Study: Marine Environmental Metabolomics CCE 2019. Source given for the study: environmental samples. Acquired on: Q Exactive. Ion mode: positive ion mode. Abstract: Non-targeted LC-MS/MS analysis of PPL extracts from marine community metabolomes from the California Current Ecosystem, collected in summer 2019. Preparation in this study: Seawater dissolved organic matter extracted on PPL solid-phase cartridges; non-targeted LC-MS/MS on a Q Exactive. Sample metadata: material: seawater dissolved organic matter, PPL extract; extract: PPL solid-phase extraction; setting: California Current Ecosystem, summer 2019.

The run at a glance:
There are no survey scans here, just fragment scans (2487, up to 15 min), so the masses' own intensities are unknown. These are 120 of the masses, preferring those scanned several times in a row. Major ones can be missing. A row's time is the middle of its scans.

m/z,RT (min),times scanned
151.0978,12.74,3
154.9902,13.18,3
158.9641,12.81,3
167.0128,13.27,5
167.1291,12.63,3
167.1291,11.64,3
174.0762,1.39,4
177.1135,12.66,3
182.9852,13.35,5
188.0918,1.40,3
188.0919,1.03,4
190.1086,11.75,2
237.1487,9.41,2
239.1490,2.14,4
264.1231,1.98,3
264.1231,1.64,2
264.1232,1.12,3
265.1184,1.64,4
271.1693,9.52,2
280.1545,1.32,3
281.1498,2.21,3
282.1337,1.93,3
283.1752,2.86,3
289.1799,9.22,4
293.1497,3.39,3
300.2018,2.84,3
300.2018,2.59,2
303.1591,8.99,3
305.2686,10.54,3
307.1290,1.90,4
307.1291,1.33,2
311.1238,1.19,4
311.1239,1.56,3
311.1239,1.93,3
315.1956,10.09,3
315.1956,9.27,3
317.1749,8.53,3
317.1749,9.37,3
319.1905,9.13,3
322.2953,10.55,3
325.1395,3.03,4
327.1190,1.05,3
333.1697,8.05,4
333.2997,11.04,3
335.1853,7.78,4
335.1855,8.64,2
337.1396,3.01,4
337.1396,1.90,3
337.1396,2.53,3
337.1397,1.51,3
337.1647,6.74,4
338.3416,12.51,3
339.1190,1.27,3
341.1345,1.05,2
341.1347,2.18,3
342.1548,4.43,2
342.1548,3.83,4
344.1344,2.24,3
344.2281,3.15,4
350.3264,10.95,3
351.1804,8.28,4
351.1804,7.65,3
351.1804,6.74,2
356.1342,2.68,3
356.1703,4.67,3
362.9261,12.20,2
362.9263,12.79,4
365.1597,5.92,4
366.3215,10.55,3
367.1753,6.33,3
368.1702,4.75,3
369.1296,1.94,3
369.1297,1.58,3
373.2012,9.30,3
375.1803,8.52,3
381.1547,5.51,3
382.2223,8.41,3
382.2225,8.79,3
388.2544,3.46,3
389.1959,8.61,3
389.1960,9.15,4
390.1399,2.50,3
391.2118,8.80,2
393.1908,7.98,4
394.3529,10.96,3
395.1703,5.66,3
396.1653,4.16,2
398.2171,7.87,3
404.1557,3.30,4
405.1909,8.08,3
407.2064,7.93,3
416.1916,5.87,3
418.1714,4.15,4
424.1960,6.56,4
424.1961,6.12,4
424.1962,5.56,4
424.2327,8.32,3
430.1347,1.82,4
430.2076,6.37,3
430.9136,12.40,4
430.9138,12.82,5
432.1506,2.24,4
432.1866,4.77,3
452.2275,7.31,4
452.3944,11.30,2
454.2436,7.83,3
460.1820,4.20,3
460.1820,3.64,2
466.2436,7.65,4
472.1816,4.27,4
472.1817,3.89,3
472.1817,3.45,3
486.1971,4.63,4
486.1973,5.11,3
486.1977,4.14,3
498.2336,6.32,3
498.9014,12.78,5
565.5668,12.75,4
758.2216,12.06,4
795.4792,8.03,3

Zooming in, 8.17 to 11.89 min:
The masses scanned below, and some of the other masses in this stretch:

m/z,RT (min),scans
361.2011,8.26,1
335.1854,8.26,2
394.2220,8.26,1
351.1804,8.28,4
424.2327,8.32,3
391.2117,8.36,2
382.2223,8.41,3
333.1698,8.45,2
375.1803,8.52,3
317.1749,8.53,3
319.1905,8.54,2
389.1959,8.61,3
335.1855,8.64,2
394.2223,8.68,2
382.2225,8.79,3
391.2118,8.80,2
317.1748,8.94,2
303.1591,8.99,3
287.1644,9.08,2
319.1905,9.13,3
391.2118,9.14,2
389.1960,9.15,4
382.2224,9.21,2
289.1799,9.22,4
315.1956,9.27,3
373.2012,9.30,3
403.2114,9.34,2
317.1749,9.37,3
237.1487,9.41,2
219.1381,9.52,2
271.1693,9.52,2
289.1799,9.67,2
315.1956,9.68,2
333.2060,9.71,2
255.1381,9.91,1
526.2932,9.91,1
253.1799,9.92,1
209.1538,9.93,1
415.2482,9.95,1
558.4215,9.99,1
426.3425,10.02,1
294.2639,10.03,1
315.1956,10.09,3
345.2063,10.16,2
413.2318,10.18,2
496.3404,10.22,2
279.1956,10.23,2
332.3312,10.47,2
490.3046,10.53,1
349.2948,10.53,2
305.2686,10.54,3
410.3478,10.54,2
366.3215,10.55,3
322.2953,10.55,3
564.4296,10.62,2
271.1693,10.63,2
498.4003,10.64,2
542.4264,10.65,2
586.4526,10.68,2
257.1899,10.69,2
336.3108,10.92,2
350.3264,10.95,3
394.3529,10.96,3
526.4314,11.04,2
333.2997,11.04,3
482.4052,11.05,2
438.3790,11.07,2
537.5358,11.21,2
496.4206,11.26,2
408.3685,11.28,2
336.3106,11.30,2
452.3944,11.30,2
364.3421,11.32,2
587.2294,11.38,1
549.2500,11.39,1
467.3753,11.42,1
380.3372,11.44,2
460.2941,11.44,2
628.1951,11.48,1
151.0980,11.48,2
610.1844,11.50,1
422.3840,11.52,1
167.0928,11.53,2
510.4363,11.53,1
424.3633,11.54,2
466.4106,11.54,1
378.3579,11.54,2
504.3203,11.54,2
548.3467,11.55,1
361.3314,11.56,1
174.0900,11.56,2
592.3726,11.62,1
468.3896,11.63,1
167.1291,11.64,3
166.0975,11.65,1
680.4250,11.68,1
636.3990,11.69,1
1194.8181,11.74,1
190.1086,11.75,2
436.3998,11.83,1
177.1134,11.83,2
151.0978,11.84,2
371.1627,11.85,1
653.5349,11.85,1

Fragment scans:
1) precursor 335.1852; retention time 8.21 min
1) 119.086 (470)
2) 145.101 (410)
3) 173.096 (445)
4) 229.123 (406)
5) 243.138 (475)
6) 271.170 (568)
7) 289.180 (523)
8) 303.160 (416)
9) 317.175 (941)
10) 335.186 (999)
Ion formula C19H27O5+; adduct and structure open. Confidence 0.98.
Peak formulas, by exact mass:
m/z 119.086 C9H11+
m/z 145.101 C11H13+ (C8H14O5 lost)
m/z 229.123 C15H17O2+ (C4H10O3 lost)
m/z 271.170 C18H23O2+ (CH2O2 + H2O lost)
m/z 289.180 C18H25O3+ (CH2O2 lost)
m/z 303.160 C18H23O4+ (CH4O lost)
m/z 317.175 C19H25O4+ (H2O lost)
m/z 335.186 C19H27O5+ precursor

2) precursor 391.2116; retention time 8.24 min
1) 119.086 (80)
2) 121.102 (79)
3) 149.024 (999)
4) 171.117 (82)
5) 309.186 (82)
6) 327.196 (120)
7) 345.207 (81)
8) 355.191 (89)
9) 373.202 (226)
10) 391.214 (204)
Ion formula C22H31O6+; adduct and structure open. Confidence 1.00.
Peak formulas, by exact mass:
m/z 119.086 C9H11+
m/z 121.102 C9H13+
m/z 149.024 C8H5O3+
m/z 171.117 C13H15+
m/z 309.186 C21H25O2+
m/z 327.196 C21H27O3+ (CH2O2 + H2O lost)
m/z 345.207 C21H29O4+ (CH2O2 lost)
m/z 355.191 C22H27O4+ (2 H2O lost)
m/z 373.202 C22H29O5+ (H2O lost)
m/z 391.214 C22H31O6+ precursor

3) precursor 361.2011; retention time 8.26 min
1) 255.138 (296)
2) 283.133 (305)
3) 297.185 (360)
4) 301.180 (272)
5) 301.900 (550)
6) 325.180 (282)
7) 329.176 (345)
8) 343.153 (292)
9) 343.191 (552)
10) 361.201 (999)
Ion formula C21H29O5+; adduct and structure open. Confidence 1.00.
Peak formulas, by exact mass:
m/z 255.138 C17H19O2+ (C4H10O3 lost)
m/z 283.133 C18H19O3+
m/z 297.185 C20H25O2+ (CH2O2 + H2O lost)
m/z 301.180 C19H25O3+ (C2H4O2 lost)
m/z 325.180 C21H25O3+ (2 H2O lost)
m/z 329.176 C20H25O4+ (CH4O lost)
m/z 343.191 C21H27O4+ (H2O lost)
m/z 361.201 C21H29O5+ precursor

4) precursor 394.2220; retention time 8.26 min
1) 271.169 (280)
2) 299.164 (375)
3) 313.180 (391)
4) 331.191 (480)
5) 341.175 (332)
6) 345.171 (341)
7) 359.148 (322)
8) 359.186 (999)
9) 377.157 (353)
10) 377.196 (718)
C21H32NO6+; most likely C21H28O6 as [M+NH4]+. No structure assigned. Confidence 0.98.
Peak formulas, by exact mass:
m/z 299.164 C19H23O3+
m/z 313.180 C20H25O3+
m/z 331.191 C20H27O4+ (CH5NO2 lost)
m/z 341.175 C21H25O4+ (2 H2O + NH3 lost)
m/z 345.171 C20H25O5+
m/z 359.186 C21H27O5+ (H2O + NH3 lost)
m/z 377.196 C21H29O6+ (NH3 lost)

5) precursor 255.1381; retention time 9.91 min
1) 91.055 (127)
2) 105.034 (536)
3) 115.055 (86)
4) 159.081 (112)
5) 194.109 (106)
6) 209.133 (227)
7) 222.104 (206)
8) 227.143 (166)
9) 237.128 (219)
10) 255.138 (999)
Ion formula C17H19O2+; adduct and structure open. Confidence 1.00.
Peak formulas, by exact mass:
m/z 91.055 C7H7+ (C10H12O2 lost)
m/z 105.034 C7H5O+ (C10H14O lost)
m/z 115.055 C9H7+ (C8H12O2 lost)
m/z 159.081 C11H11O+ (C6H8O lost)
m/z 194.109 C15H14+•
m/z 209.133 C16H17+ (CH2O2 lost)
m/z 222.104 C16H14O+•
m/z 237.128 C17H17O+ (H2O lost)
m/z 255.138 C17H19O2+ precursor

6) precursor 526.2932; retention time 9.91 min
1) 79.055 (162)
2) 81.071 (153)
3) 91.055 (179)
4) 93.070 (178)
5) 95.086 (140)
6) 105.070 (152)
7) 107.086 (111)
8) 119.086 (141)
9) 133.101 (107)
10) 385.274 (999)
Lipid: LPE 22:6 (C27H44NO7P, [M+H]+).
Peak formulas, by exact mass:
m/z 79.055 C6H7+
m/z 81.071 C6H9+
m/z 91.055 C7H7+
m/z 93.070 C7H9+
m/z 95.086 C7H11+
m/z 105.070 C8H9+
m/z 107.086 C8H11+
m/z 119.086 C9H11+
m/z 133.101 C10H13+

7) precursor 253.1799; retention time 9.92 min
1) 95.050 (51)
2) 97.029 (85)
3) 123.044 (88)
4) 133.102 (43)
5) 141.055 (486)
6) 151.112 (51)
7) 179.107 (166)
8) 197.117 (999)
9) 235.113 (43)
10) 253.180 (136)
Ion formula C15H25O3+; adduct and structure open. Confidence 1.00.
Peak formulas, by exact mass:
m/z 95.050 C6H7O+ (C9H18O2 lost)
m/z 97.029 C5H5O2+ (C10H20O lost)
m/z 123.044 C7H7O2+ (C8H18O lost)
m/z 133.102 C10H13+ (C5H12O3 lost)
m/z 141.055 C7H9O3+ (C8H16 lost)
m/z 151.112 C10H15O+ (C5H10O2 lost)
m/z 179.107 C11H15O2+ (C4H10O lost)
m/z 197.117 C11H17O3+ (C4H8 lost)
m/z 253.180 C15H25O3+ precursor

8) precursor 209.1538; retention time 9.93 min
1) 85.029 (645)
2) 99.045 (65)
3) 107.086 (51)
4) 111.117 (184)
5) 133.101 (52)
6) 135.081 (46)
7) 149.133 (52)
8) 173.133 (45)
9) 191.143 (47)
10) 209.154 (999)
Ion formula C13H21O2+; adduct and structure open. Confidence 1.00.
Peak formulas, by exact mass:
m/z 85.029 C4H5O2+ (C9H16 lost)
m/z 99.045 C5H7O2+ (C8H14 lost)
m/z 107.086 C8H11+ (C5H10O2 lost)
m/z 111.117 C8H15+ (C5H6O2 lost)
m/z 133.101 C10H13+ (C3H8O2 lost)
m/z 135.081 C9H11O+ (C4H10O lost)
m/z 149.133 C11H17+ (C2H4O2 lost)
m/z 173.133 C13H17+ (2 H2O lost)
m/z 191.143 C13H19O+ (H2O lost)
m/z 209.154 C13H21O2+ precursor

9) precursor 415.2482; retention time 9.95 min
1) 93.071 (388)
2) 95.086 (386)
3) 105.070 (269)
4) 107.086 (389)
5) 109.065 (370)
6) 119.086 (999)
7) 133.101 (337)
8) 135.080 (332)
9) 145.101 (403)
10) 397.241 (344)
Ion C25H35O5+; neutral C25H34O5, RDBE 9; structure open.
Peak formulas, by exact mass:
m/z 93.071 C7H9+
m/z 95.086 C7H11+
m/z 105.070 C8H9+
m/z 107.086 C8H11+
m/z 109.065 C7H9O+
m/z 119.086 C9H11+
m/z 133.101 C10H13+
m/z 135.080 C9H11O+
m/z 145.101 C11H13+

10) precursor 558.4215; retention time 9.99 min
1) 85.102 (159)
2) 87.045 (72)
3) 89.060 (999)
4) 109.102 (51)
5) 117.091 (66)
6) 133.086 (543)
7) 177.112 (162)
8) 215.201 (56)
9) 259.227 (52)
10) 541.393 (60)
C27H60NO10+; most likely C27H56O10 as [M+NH4]+. No structure assigned. Confidence 0.99.
Structure candidates for C27H56O10 [M+NH4]+, most likely first:
CCCCCCCCCOCCOCCOCCOCCOCCOCCOCCOCCOCCO (0.19)
not listed (0.81)
Peak formulas, by exact mass:
m/z 85.102 C6H13+
m/z 87.045 C4H7O2+
m/z 89.060 C4H9O2+
m/z 109.102 C8H13+
m/z 117.091 C6H13O2+
m/z 133.086 C6H13O3+
m/z 177.112 C8H17O4+
m/z 215.201 C13H27O2+
m/z 259.227 C15H31O3+

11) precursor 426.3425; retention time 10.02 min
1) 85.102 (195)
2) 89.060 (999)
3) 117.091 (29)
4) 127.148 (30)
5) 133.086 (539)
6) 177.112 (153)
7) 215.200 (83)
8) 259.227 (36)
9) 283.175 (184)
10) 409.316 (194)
C21H48NO7+; most likely C21H44O7 as [M+NH4]+. No structure assigned. Confidence 0.98. Likely class: Organooxygen compounds.
Structure candidates for C21H44O7 [M+NH4]+, most likely first:
CCCCCCCCCOCCOCCOCCOCCOCCOCCO (0.49)
not listed (0.51)
Peak formulas, by exact mass:
m/z 85.102 C6H13+
m/z 89.060 C4H9O2+
m/z 133.086 C6H13O3+
m/z 177.112 C8H17O4+
m/z 283.175 C12H27O7+ (C9H21N lost)
m/z 409.316 C21H45O7+ (NH3 lost)

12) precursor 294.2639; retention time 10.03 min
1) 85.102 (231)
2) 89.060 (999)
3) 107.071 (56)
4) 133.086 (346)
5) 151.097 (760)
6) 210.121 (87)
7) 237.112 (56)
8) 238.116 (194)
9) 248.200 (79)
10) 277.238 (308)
C15H36NO4+; most likely C15H32O4 as [M+NH4]+. No structure assigned. Confidence 0.95.
Structure candidates for C15H32O4 [M+NH4]+, most likely first:
2-[2-(2-nonoxyethoxy)ethoxy]ethanol, CCCCCCCCCOCCOCCOCCO (0.45)
2-[2-[2-(7-methyloctoxy)ethoxy]ethoxy]ethanol, CC(C)CCCCCCOCCOCCOCCO (0.04)
not listed (0.51)
Peak formulas, by exact mass:
m/z 85.102 C6H13+
m/z 107.071 C4H11O3+ (C11H25NO lost)
m/z 151.097 C6H15O4+ (C9H21N lost)
m/z 277.238 C15H33O4+ (NH3 lost)

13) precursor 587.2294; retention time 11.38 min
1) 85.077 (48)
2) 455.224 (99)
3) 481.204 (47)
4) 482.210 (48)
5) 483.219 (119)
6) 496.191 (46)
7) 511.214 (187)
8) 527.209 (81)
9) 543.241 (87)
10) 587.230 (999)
C35H31N4O5+; most likely C35H30N4O5 as [M+H]+. No structure assigned. Confidence 0.72. Likely class: Tetrapyrroles and derivatives.
Structure candidates for C35H30N4O5 [M+H]+, most likely first:
C=CC1=C(C)c2cc3[nH]c(c(C=CC(=O)O)c3C)c3c4nc(cc5[nH]c(cc1n2)c(C)c5C=C)C(C)=C4C(=O)C3C(=O)OC (0.44)
not listed (0.56)
Peak formulas, by exact mass:
m/z 85.077 C4H9N2+
m/z 482.210 C29H28N3O4+ (C6H3NO lost)
m/z 511.214 C33H27N4O2+ (C2H4O3 lost)
m/z 527.209 C33H27N4O3+ (C2H4O2 lost)
m/z 543.241 C34H31N4O3+ (CO2 lost)
m/z 587.230 C35H31N4O5+ precursor

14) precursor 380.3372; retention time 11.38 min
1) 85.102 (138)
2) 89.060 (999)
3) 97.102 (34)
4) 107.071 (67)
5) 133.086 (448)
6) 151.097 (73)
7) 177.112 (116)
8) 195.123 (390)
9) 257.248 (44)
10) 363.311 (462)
Likely 3,6,9,12-Tetraoxatetracosan-1-ol, CCCCCCCCCCCCOCCOCCOCCOCCO or a close isomer (C20H42O5, [M+NH4]+). Confidence 0.83.
Peak formulas, by exact mass:
m/z 85.102 C6H13+
m/z 107.071 C4H11O3+
m/z 151.097 C6H15O4+
m/z 195.123 C8H19O5+ (C12H27N lost)
m/z 363.311 C20H43O5+ (NH3 lost)

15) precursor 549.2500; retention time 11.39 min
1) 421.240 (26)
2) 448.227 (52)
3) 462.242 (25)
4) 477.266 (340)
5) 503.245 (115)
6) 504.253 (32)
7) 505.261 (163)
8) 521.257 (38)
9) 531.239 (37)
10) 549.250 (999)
Tentatively C=Cc1c(C)c2cc3nc4c5c6nc(cc7[nH]c(cc1[nH]2)c(C)c7CC)C(C)=C6C(=O)OC5(O)C(=O)CCC4C3C or a related isomer (C33H32N4O4, [M+H]+). Confidence 0.51. Likely class: Tetrapyrroles and derivatives.
Structure candidates for C33H32N4O4 [M+H]+, most likely first:
C=Cc1c(C)c2cc3nc4c5c6nc(cc7[nH]c(cc1[nH]2)c(C)c7CC)C(C)=C6C(=O)OC5(O)C(=O)CCC4C3C (0.35)
C=CC1=C(C)c2cc3[nH]c(c4c5[nH]c(cc6nc(cc1n2)C(C)=C6CC)c(C)c5C(=O)OC4=O)C(CCC=O)C3C (in silico) (0.04)
not listed (0.61)
Peak formulas, by exact mass:
m/z 477.266 C31H33N4O+ (C2O3 lost)
m/z 503.245 C32H31N4O2+ (CH2O2 lost)
m/z 505.261 C32H33N4O2+ (CO2 lost)
m/z 521.257 C32H33N4O3+ (CO lost)
m/z 531.239 C33H31N4O3+ (H2O lost)
m/z 549.250 C33H33N4O4+ precursor

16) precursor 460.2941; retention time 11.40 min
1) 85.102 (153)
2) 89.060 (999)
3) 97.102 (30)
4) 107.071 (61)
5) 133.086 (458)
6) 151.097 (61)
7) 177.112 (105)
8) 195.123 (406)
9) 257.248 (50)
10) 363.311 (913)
Likely CCCCCCCCCCCCOCCOCCOCCOCCOS(=O)(=O)O or a close isomer (C20H42O8S, [M+NH4]+). Confidence 0.75. Likely class: Organic sulfuric acids and derivatives.
Peak formulas, by exact mass:
m/z 85.102 C6H13+
m/z 89.060 C4H9O2+
m/z 107.071 C4H11O3+
m/z 133.086 C6H13O3+
m/z 151.097 C6H15O4+
m/z 177.112 C8H17O4+
m/z 195.123 C8H19O5+
m/z 257.248 C16H33O2+
m/z 363.311 C20H43O5+ (H3NO3S lost)

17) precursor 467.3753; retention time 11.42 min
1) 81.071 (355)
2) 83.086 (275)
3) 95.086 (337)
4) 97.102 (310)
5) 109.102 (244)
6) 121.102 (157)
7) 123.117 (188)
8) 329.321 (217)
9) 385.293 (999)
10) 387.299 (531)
Small ions: 123.117 C9H15+, 121.102 C9H13+, 109.102 C8H13+, 97.102 C7H13+, 95.086 C7H11+, 83.086 C6H11+, 81.071 C6H9+.

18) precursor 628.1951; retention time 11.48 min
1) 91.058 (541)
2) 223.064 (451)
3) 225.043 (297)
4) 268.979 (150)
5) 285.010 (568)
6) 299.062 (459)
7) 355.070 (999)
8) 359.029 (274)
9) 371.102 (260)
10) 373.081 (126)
Reads as siloxane background ion. Confidence 0.95.

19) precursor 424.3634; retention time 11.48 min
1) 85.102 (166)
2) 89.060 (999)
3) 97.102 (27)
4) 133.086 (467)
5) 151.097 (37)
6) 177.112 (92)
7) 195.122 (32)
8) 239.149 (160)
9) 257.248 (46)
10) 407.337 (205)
Likely Laureth-5, CCCCCCCCCCCCOCCOCCOCCOCCOCCO or a close isomer (C22H46O6, [M+NH4]+). Confidence 0.82. Likely class: Organooxygen compounds.
Peak formulas, by exact mass:
m/z 85.102 C6H13+
m/z 239.149 C10H23O6+ (C12H27N lost)
m/z 407.337 C22H47O6+ (NH3 lost)

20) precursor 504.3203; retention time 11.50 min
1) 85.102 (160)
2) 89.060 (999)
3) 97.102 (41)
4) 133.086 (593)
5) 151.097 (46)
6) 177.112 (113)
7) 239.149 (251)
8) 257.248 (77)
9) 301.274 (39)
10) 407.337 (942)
Likely C12-alkyl-5-ethoxy-sulfate, CCCCCCCCCCCCOCCOCCOCCOCCOCCOS(=O)(=O)O or a close isomer (C22H46O9S, [M+NH4]+). Confidence 0.74. Likely class: Organic sulfuric acids and derivatives.
Peak formulas, by exact mass:
m/z 85.102 C6H13+
m/z 89.060 C4H9O2+
m/z 97.102 C7H13+
m/z 133.086 C6H13O3+
m/z 151.097 C6H15O4+
m/z 177.112 C8H17O4+
m/z 239.149 C10H23O6+
m/z 257.248 C16H33O2+
m/z 407.337 C22H47O6+ (H3NO3S lost)

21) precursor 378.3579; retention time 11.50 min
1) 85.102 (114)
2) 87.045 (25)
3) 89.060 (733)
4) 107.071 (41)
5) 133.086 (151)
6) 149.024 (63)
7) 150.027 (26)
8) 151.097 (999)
Tentatively 2-[2-(2-pentadecoxyethoxy)ethoxy]ethanol, CCCCCCCCCCCCCCCOCCOCCOCCO or a related isomer (C21H44O4, [M+NH4]+). Confidence 0.65.
Peak formulas, by exact mass:
m/z 85.102 C6H13+
m/z 107.071 C4H11O3+
m/z 151.097 C6H15O4+

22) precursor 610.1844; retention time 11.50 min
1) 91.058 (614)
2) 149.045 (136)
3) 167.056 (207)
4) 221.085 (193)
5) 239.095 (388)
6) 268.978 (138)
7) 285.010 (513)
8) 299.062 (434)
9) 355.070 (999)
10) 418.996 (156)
Reads as siloxane background ion. Confidence 0.95.

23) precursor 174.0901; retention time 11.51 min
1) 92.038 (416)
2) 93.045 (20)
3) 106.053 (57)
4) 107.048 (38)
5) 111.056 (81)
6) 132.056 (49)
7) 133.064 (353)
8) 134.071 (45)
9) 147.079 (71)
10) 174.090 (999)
Neutral losses: HCN to 147.079. Small ions: 134.071 C7H8N3+, 132.056 C7H6N3+.

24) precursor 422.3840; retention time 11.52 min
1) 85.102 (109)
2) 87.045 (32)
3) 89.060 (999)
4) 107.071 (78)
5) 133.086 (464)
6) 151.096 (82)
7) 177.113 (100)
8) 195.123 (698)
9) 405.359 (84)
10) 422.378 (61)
Tentatively 2-[2-[2-(2-pentadecoxyethoxy)ethoxy]ethoxy]ethanol, CCCCCCCCCCCCCCCOCCOCCOCCOCCO or a related isomer (C23H48O5, [M+NH4]+). Confidence 0.52. Likely class: Organooxygen compounds.
Peak formulas, by exact mass:
m/z 85.102 C6H13+
m/z 107.071 C4H11O3+
m/z 151.096 C6H15O4+
m/z 195.123 C8H19O5+
m/z 405.359 C23H49O5+ (NH3 lost)

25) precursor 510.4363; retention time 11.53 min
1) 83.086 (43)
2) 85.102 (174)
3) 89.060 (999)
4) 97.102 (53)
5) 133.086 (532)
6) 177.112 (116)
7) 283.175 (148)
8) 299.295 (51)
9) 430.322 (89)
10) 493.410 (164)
Tentatively CCCCCCCCCCCCCCCOCCOCCOCCOCCOCCOCCO or a related isomer (C27H56O7, [M+NH4]+). Confidence 0.50.
Peak formulas, by exact mass:
m/z 83.086 C6H11+
m/z 85.102 C6H13+
m/z 97.102 C7H13+
m/z 283.175 C12H27O7+
m/z 493.410 C27H57O7+ (NH3 lost)

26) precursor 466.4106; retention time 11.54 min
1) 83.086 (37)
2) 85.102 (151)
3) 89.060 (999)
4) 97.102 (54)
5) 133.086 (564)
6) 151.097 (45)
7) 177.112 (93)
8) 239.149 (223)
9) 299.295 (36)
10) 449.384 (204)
Tentatively CCCCCCCCCCCCCCCOCCOCCOCCOCCOCCO or a related isomer (C25H52O6, [M+NH4]+). Confidence 0.54. Likely class: Organooxygen compounds.
Peak formulas, by exact mass:
m/z 85.102 C6H13+
m/z 97.102 C7H13+
m/z 151.097 C6H15O4+
m/z 239.149 C10H23O6+
m/z 449.384 C25H53O6+ (NH3 lost)

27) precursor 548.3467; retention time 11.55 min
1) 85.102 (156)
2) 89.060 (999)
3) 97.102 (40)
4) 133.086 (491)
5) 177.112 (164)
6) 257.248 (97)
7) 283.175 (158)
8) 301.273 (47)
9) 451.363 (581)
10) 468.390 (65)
Tentatively CCCCCCCCCCCCOCCOCCOCCOCCOCCOCCOS(=O)(=O)O or a related isomer (C24H50O10S, [M+NH4]+). Confidence 0.70.
Peak formulas, by exact mass:
m/z 85.102 C6H13+
m/z 89.060 C4H9O2+
m/z 97.102 C7H13+
m/z 133.086 C6H13O3+
m/z 177.112 C8H17O4+
m/z 257.248 C16H33O2+
m/z 283.175 C12H27O7+
m/z 451.363 C24H51O7+ (H3NO3S lost)

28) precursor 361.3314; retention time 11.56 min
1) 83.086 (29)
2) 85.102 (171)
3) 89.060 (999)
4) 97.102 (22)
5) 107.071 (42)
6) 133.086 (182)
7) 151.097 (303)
Comes out with scan 21, and the two masses fit one molecule, C21H44O4, as [M+NH4]+ there and [M+H]+ here. Likely 2-[2-(2-pentadecoxyethoxy)ethoxy]ethanol, CCCCCCCCCCCCCCCOCCOCCOCCO or a close isomer (C21H44O4, [M+H]+). Confidence 0.74.
Peak formulas, by exact mass:
m/z 85.102 C6H13+
m/z 107.071 C4H11O3+
m/z 151.097 C6H15O4+

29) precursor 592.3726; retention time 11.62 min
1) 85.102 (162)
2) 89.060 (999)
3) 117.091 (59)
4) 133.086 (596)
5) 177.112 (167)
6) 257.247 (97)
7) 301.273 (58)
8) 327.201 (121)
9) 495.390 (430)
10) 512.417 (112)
Tentatively CCCCCCCCCCCCOCCOCCOCCOCCOCCOCCOCCOS(=O)(=O)O or a related isomer (C26H54O11S, [M+NH4]+). Confidence 0.57. Likely class: Organic sulfuric acids and derivatives.
Peak formulas, by exact mass:
m/z 85.102 C6H13+
m/z 89.060 C4H9O2+
m/z 117.091 C6H13O2+
m/z 133.086 C6H13O3+
m/z 177.112 C8H17O4+
m/z 495.390 C26H55O8+ (H3NO3S lost)

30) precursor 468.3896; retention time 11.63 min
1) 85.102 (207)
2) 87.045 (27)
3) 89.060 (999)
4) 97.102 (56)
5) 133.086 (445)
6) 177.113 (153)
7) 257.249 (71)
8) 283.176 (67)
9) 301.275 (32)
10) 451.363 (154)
C24H54NO7+; most likely C24H50O7 as [M+NH4]+. No structure assigned. Confidence 0.81.
Structure candidates for C24H50O7 [M+NH4]+, most likely first:
Hexaethylene glycol monododecyl ether, CCCCCCCCCCCCOCCOCCOCCOCCOCCOCCO (0.38)
CCCCCCCCCCC(C)OCCOCCOCCOCCOCCOCCO (in silico) (0.05)
not listed (0.57)
Peak formulas, by exact mass:
m/z 85.102 C6H13+
m/z 97.102 C7H13+
m/z 257.249 C16H33O2+
m/z 283.176 C12H27O7+ (C12H27N lost)
m/z 451.363 C24H51O7+ (NH3 lost)

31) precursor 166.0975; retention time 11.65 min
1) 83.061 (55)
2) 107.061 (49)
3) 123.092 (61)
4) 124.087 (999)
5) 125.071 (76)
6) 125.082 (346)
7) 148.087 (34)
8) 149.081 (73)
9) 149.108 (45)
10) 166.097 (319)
C8H12N3O+; most likely C8H11N3O as [M+H]+. No structure assigned. Confidence 0.88.
Structure candidates for C8H11N3O [M+H]+, most likely first:
N-(2,5-dimethylpyrimidin-4-yl)acetamide, CC(=O)Nc1nc(C)ncc1C (in silico) (0.09)
CC(=O)Nc1cnc(C)nc1C (in silico) (0.04)
CC(=O)Nc1nc(C)cnc1C (in silico) (0.04)
not listed (0.83)
Peak formulas, by exact mass:
m/z 83.061 C4H7N2+ (C4H5NO lost)
m/z 107.061 C6H7N2+ (C2H5NO lost)
m/z 123.092 C7H11N2+ (HNCO lost)
m/z 124.087 C6H10N3+ (C2H2O lost)
m/z 125.071 C6H9N2O+ (C2H3N lost)
m/z 166.097 C8H12N3O+ precursor

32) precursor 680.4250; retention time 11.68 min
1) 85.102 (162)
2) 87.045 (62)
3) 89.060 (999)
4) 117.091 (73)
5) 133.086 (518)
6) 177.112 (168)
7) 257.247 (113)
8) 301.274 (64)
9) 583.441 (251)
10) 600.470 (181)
Tentatively CCCCCCCCCCCCOCCOCCOCCOCCOCCOCCOCCOCCOCCOS(=O)(=O)O or a related isomer (C30H62O13S, [M+NH4]+). Confidence 0.59.
Peak formulas, by exact mass:
m/z 85.102 C6H13+
m/z 87.045 C4H7O2+
m/z 89.060 C4H9O2+
m/z 117.091 C6H13O2+
m/z 133.086 C6H13O3+
m/z 177.112 C8H17O4+
m/z 301.274 C18H37O3+

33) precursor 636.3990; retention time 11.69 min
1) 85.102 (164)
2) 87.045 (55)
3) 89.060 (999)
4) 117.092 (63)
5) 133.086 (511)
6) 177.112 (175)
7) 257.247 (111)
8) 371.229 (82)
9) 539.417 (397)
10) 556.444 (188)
Likely CCCCCCCCCCCCOCCOCCOCCOCCOCCOCCOCCOCCOS(=O)(=O)O or a close isomer (C28H58O12S, [M+NH4]+). Confidence 0.72.
Peak formulas, by exact mass:
m/z 85.102 C6H13+
m/z 87.045 C4H7O2+
m/z 89.060 C4H9O2+
m/z 117.092 C6H13O2+
m/z 133.086 C6H13O3+
m/z 177.112 C8H17O4+
m/z 371.229 C16H35O9+
m/z 539.417 C28H59O9+ (H3NO3S lost)

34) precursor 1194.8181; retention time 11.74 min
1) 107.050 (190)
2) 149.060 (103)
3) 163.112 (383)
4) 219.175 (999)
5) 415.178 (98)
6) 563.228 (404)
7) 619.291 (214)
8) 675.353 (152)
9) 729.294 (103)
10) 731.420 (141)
Likely Antioxidant 1010, CC(C)(C)c1cc(CCC(=O)OCC(COC(=O)CCc2cc(C(C)(C)C)c(O)c(C(C)(C)C)c2)(COC(=O)CCc2cc(C(C)(C)C)c(O)c(C(C)(C)C)c2)COC(=O)CCc2cc(C(C)(C)C)c(O)c(C(C)(C)C)c2)cc(C(C)(C)C)c1O (C73H108O12, [M+NH4]+). Confidence 0.85.
Structure candidates for C73H108O12 [M+NH4]+, most likely first:
Antioxidant 1010, CC(C)(C)c1cc(CCC(=O)OCC(COC(=O)CCc2cc(C(C)(C)C)c(O)c(C(C)(C)C)c2)(COC(=O)CCc2cc(C(C)(C)C)c(O)c(C(C)(C)C)c2)COC(=O)CCc2cc(C(C)(C)C)c(O)c(C(C)(C)C)c2)cc(C(C)(C)C)c1O (0.85)
not listed (0.15)
Peak formulas, by exact mass:
m/z 107.050 C7H7O+ hydroxybenzyl
m/z 149.060 C9H9O2+
m/z 163.112 C11H15O+
m/z 219.175 C15H23O+ (piece *Cc1cc(C(C)(C)C)c(O)c(C(C)(C)C)c1)
m/z 415.178 C23H27O7+
m/z 675.353 C40H51O9+
m/z 729.294 C41H45O12+
m/z 731.420 C44H59O9+

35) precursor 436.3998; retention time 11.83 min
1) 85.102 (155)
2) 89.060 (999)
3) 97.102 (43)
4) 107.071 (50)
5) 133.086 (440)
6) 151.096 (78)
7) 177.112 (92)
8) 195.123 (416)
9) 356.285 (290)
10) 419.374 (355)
Likely 2-[2-[2-(2-hexadecoxyethoxy)ethoxy]ethoxy]ethanol, CCCCCCCCCCCCCCCCOCCOCCOCCOCCO or a close isomer (C24H50O5, [M+NH4]+). Confidence 0.72.
Peak formulas, by exact mass:
m/z 85.102 C6H13+
m/z 97.102 C7H13+
m/z 107.071 C4H11O3+
m/z 151.096 C6H15O4+
m/z 195.123 C8H19O5+
m/z 419.374 C24H51O5+ (NH3 lost)

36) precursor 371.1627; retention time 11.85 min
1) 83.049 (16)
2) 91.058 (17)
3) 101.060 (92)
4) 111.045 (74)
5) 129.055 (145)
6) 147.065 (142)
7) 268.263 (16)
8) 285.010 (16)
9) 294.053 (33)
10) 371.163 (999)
Reads as siloxane background ion. A better scan would help confirm this. Confidence 0.93.

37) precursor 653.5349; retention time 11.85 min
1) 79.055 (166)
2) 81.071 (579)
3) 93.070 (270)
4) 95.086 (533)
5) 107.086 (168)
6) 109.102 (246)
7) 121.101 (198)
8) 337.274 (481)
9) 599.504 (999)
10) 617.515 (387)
Ion formula probably C39H73O7+.
Peak formulas, by exact mass:
m/z 79.055 C6H7+
m/z 81.071 C6H9+
m/z 93.070 C7H9+
m/z 95.086 C7H11+
m/z 107.086 C8H11+
m/z 109.102 C8H13+
m/z 121.101 C9H13+
m/z 337.274 C21H37O3+
m/z 599.504 C39H67O4+ (3 H2O lost)
m/z 617.515 C39H69O5+ (2 H2O lost)

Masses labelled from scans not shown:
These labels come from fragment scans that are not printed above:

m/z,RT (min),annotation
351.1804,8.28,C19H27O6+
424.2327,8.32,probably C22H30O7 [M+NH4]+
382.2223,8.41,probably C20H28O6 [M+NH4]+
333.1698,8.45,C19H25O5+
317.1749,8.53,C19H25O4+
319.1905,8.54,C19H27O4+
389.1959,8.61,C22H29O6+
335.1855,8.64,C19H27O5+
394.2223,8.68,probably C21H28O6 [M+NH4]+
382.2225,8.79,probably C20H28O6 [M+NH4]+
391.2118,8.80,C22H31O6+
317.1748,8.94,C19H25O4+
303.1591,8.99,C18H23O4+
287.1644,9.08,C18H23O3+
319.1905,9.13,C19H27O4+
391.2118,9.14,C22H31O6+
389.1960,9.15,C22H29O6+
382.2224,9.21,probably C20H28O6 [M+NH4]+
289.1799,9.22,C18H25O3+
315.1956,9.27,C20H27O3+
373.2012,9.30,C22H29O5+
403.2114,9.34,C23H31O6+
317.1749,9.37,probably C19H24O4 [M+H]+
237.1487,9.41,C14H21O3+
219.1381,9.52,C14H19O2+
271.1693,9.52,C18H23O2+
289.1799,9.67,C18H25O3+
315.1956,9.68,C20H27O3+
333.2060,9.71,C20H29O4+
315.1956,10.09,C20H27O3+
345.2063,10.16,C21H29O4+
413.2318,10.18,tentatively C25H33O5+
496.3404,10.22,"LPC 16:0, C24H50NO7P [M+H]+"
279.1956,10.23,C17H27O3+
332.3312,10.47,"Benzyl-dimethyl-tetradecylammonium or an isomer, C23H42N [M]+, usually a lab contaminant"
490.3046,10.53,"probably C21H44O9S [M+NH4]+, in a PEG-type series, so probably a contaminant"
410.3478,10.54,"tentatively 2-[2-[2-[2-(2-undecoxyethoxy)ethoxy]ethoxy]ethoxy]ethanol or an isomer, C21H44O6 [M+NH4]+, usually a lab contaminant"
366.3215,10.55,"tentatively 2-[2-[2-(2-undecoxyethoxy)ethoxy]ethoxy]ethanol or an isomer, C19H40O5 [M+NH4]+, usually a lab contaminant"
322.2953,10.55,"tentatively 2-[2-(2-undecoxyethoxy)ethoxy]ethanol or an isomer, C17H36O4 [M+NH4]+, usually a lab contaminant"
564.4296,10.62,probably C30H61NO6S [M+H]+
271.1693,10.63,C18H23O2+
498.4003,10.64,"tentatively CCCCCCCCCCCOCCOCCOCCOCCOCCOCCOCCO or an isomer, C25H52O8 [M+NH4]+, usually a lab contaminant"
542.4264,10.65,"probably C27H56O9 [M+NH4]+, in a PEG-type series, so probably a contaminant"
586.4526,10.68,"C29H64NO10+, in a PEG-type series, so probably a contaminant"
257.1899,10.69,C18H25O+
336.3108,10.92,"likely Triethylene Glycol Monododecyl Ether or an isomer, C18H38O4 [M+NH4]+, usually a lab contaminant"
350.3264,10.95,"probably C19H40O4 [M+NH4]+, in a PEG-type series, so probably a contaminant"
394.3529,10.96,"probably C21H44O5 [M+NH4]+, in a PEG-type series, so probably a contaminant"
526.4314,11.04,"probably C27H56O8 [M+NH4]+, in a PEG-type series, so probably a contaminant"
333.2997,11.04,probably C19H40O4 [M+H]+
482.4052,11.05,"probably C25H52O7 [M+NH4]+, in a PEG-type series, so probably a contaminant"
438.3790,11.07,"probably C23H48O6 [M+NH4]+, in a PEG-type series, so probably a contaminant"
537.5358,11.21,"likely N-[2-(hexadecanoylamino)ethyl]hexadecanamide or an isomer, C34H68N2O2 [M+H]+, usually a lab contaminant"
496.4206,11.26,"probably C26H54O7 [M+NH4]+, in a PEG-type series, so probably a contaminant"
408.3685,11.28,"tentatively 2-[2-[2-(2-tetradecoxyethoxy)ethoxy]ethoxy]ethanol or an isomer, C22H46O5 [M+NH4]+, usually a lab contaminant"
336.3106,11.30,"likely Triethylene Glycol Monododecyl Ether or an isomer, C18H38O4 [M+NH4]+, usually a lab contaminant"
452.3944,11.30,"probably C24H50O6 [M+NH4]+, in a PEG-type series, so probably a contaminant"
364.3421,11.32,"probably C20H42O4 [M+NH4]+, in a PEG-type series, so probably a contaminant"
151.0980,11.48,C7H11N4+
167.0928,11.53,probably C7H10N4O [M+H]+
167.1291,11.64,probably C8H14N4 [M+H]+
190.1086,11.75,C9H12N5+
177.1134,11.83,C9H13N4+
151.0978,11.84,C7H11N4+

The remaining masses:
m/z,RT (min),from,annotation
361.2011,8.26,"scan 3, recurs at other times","C21H29O5+ (perhaps background, or a peak's tail)"
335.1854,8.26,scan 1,C19H27O5+
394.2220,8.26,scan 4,probably C21H28O6 [M+NH4]+
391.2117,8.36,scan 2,C22H31O6+
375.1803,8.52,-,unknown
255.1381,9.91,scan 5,C17H19O2+
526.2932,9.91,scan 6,"LPE 22:6, C27H44NO7P [M+H]+"
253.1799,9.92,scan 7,C15H25O3+
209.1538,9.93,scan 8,C13H21O2+
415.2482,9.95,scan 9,C25H35O5+
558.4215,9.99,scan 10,probably C27H56O10 [M+NH4]+
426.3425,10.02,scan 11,probably C21H44O7 [M+NH4]+
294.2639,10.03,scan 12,probably C15H32O4 [M+NH4]+
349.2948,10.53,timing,"probably [M+H]+ of the molecule that gives 366.3215 (C19H40O5), usually a lab contaminant"
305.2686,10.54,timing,"probably [M+H]+ of the molecule that gives 322.2953 (tentatively 2-[2-(2-undecoxyethoxy)ethoxy]ethanol or an isomer), usually a lab contaminant"
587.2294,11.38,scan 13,probably C35H30N4O5 [M+H]+
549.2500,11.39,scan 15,"tentatively C=Cc1c(C)c2cc3nc4c5c6nc(cc7[nH]c(cc1[nH]2)c(C)c7CC)C(C)=C6C(=O)OC5(O)C(=O)CCC4C3C or an isomer, C33H32N4O4 [M+H]+"
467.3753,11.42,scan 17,unknown
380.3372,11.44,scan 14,"likely 3,6,9,12-Tetraoxatetracosan-1-ol or an isomer, C20H42O5 [M+NH4]+, usually a lab contaminant"
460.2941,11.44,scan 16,"likely CCCCCCCCCCCCOCCOCCOCCOCCOS(=O)(=O)O or an isomer, C20H42O8S [M+NH4]+, usually a lab contaminant"
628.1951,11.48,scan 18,probably a siloxane background ion
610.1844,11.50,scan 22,probably a siloxane background ion
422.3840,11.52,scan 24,"tentatively 2-[2-[2-(2-pentadecoxyethoxy)ethoxy]ethoxy]ethanol or an isomer, C23H48O5 [M+NH4]+, usually a lab contaminant"
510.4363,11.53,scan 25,"tentatively CCCCCCCCCCCCCCCOCCOCCOCCOCCOCCOCCO or an isomer, C27H56O7 [M+NH4]+, usually a lab contaminant"
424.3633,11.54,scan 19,"likely Laureth-5 or an isomer, C22H46O6 [M+NH4]+, usually a lab contaminant"
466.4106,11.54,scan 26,"tentatively CCCCCCCCCCCCCCCOCCOCCOCCOCCOCCO or an isomer, C25H52O6 [M+NH4]+, usually a lab contaminant"
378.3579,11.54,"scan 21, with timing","probably [M+NH4]+ of the molecule that gives 361.3314 (likely 2-[2-(2-pentadecoxyethoxy)ethoxy]ethanol or an isomer), usually a lab contaminant"
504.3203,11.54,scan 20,"likely C12-alkyl-5-ethoxy-sulfate or an isomer, C22H46O9S [M+NH4]+, usually a lab contaminant"
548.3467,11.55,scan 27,"tentatively CCCCCCCCCCCCOCCOCCOCCOCCOCCOCCOS(=O)(=O)O or an isomer, C24H50O10S [M+NH4]+, usually a lab contaminant"
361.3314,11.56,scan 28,"likely 2-[2-(2-pentadecoxyethoxy)ethoxy]ethanol or an isomer, C21H44O4 [M+H]+, usually a lab contaminant"
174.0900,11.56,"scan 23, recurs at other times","unknown (perhaps background, or a peak's tail)"
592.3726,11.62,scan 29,"tentatively CCCCCCCCCCCCOCCOCCOCCOCCOCCOCCOCCOS(=O)(=O)O or an isomer, C26H54O11S [M+NH4]+, usually a lab contaminant"
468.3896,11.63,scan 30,"probably C24H50O7 [M+NH4]+, in a PEG-type series, so probably a contaminant"
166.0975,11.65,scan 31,probably C8H11N3O [M+H]+
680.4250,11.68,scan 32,"tentatively CCCCCCCCCCCCOCCOCCOCCOCCOCCOCCOCCOCCOCCOS(=O)(=O)O or an isomer, C30H62O13S [M+NH4]+, usually a lab contaminant"
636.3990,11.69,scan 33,"likely CCCCCCCCCCCCOCCOCCOCCOCCOCCOCCOCCOCCOS(=O)(=O)O or an isomer, C28H58O12S [M+NH4]+, usually a lab contaminant"
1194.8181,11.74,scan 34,"likely Antioxidant 1010, C73H108O12 [M+NH4]+, usually a lab contaminant"
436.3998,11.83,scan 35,"likely 2-[2-[2-(2-hexadecoxyethoxy)ethoxy]ethoxy]ethanol or an isomer, C24H50O5 [M+NH4]+, usually a lab contaminant"
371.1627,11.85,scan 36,probably a siloxane background ion
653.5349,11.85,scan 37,tentatively C39H73O7+

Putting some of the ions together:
- At 10.55 min, 2 masses probably come from one molecule, tentatively 2-[2-[2-(2-undecoxyethoxy)ethoxy]ethoxy]ethanol or an isomer (C19H40O5), usually a lab contaminant: 366.3215 [M+NH4]+ and 349.2948 [M+H]+.
- At 10.55 min, 2 masses probably come from one molecule, tentatively 2-[2-(2-undecoxyethoxy)ethoxy]ethanol or an isomer (C17H36O4), usually a lab contaminant: 322.2953 [M+NH4]+ and 305.2686 [M+H]+.
- At 11.56 min, 2 masses probably come from one molecule, likely 2-[2-(2-pentadecoxyethoxy)ethoxy]ethanol or an isomer (C21H44O4), usually a lab contaminant: 361.3314 [M+H]+ and 378.3579 [M+NH4]+.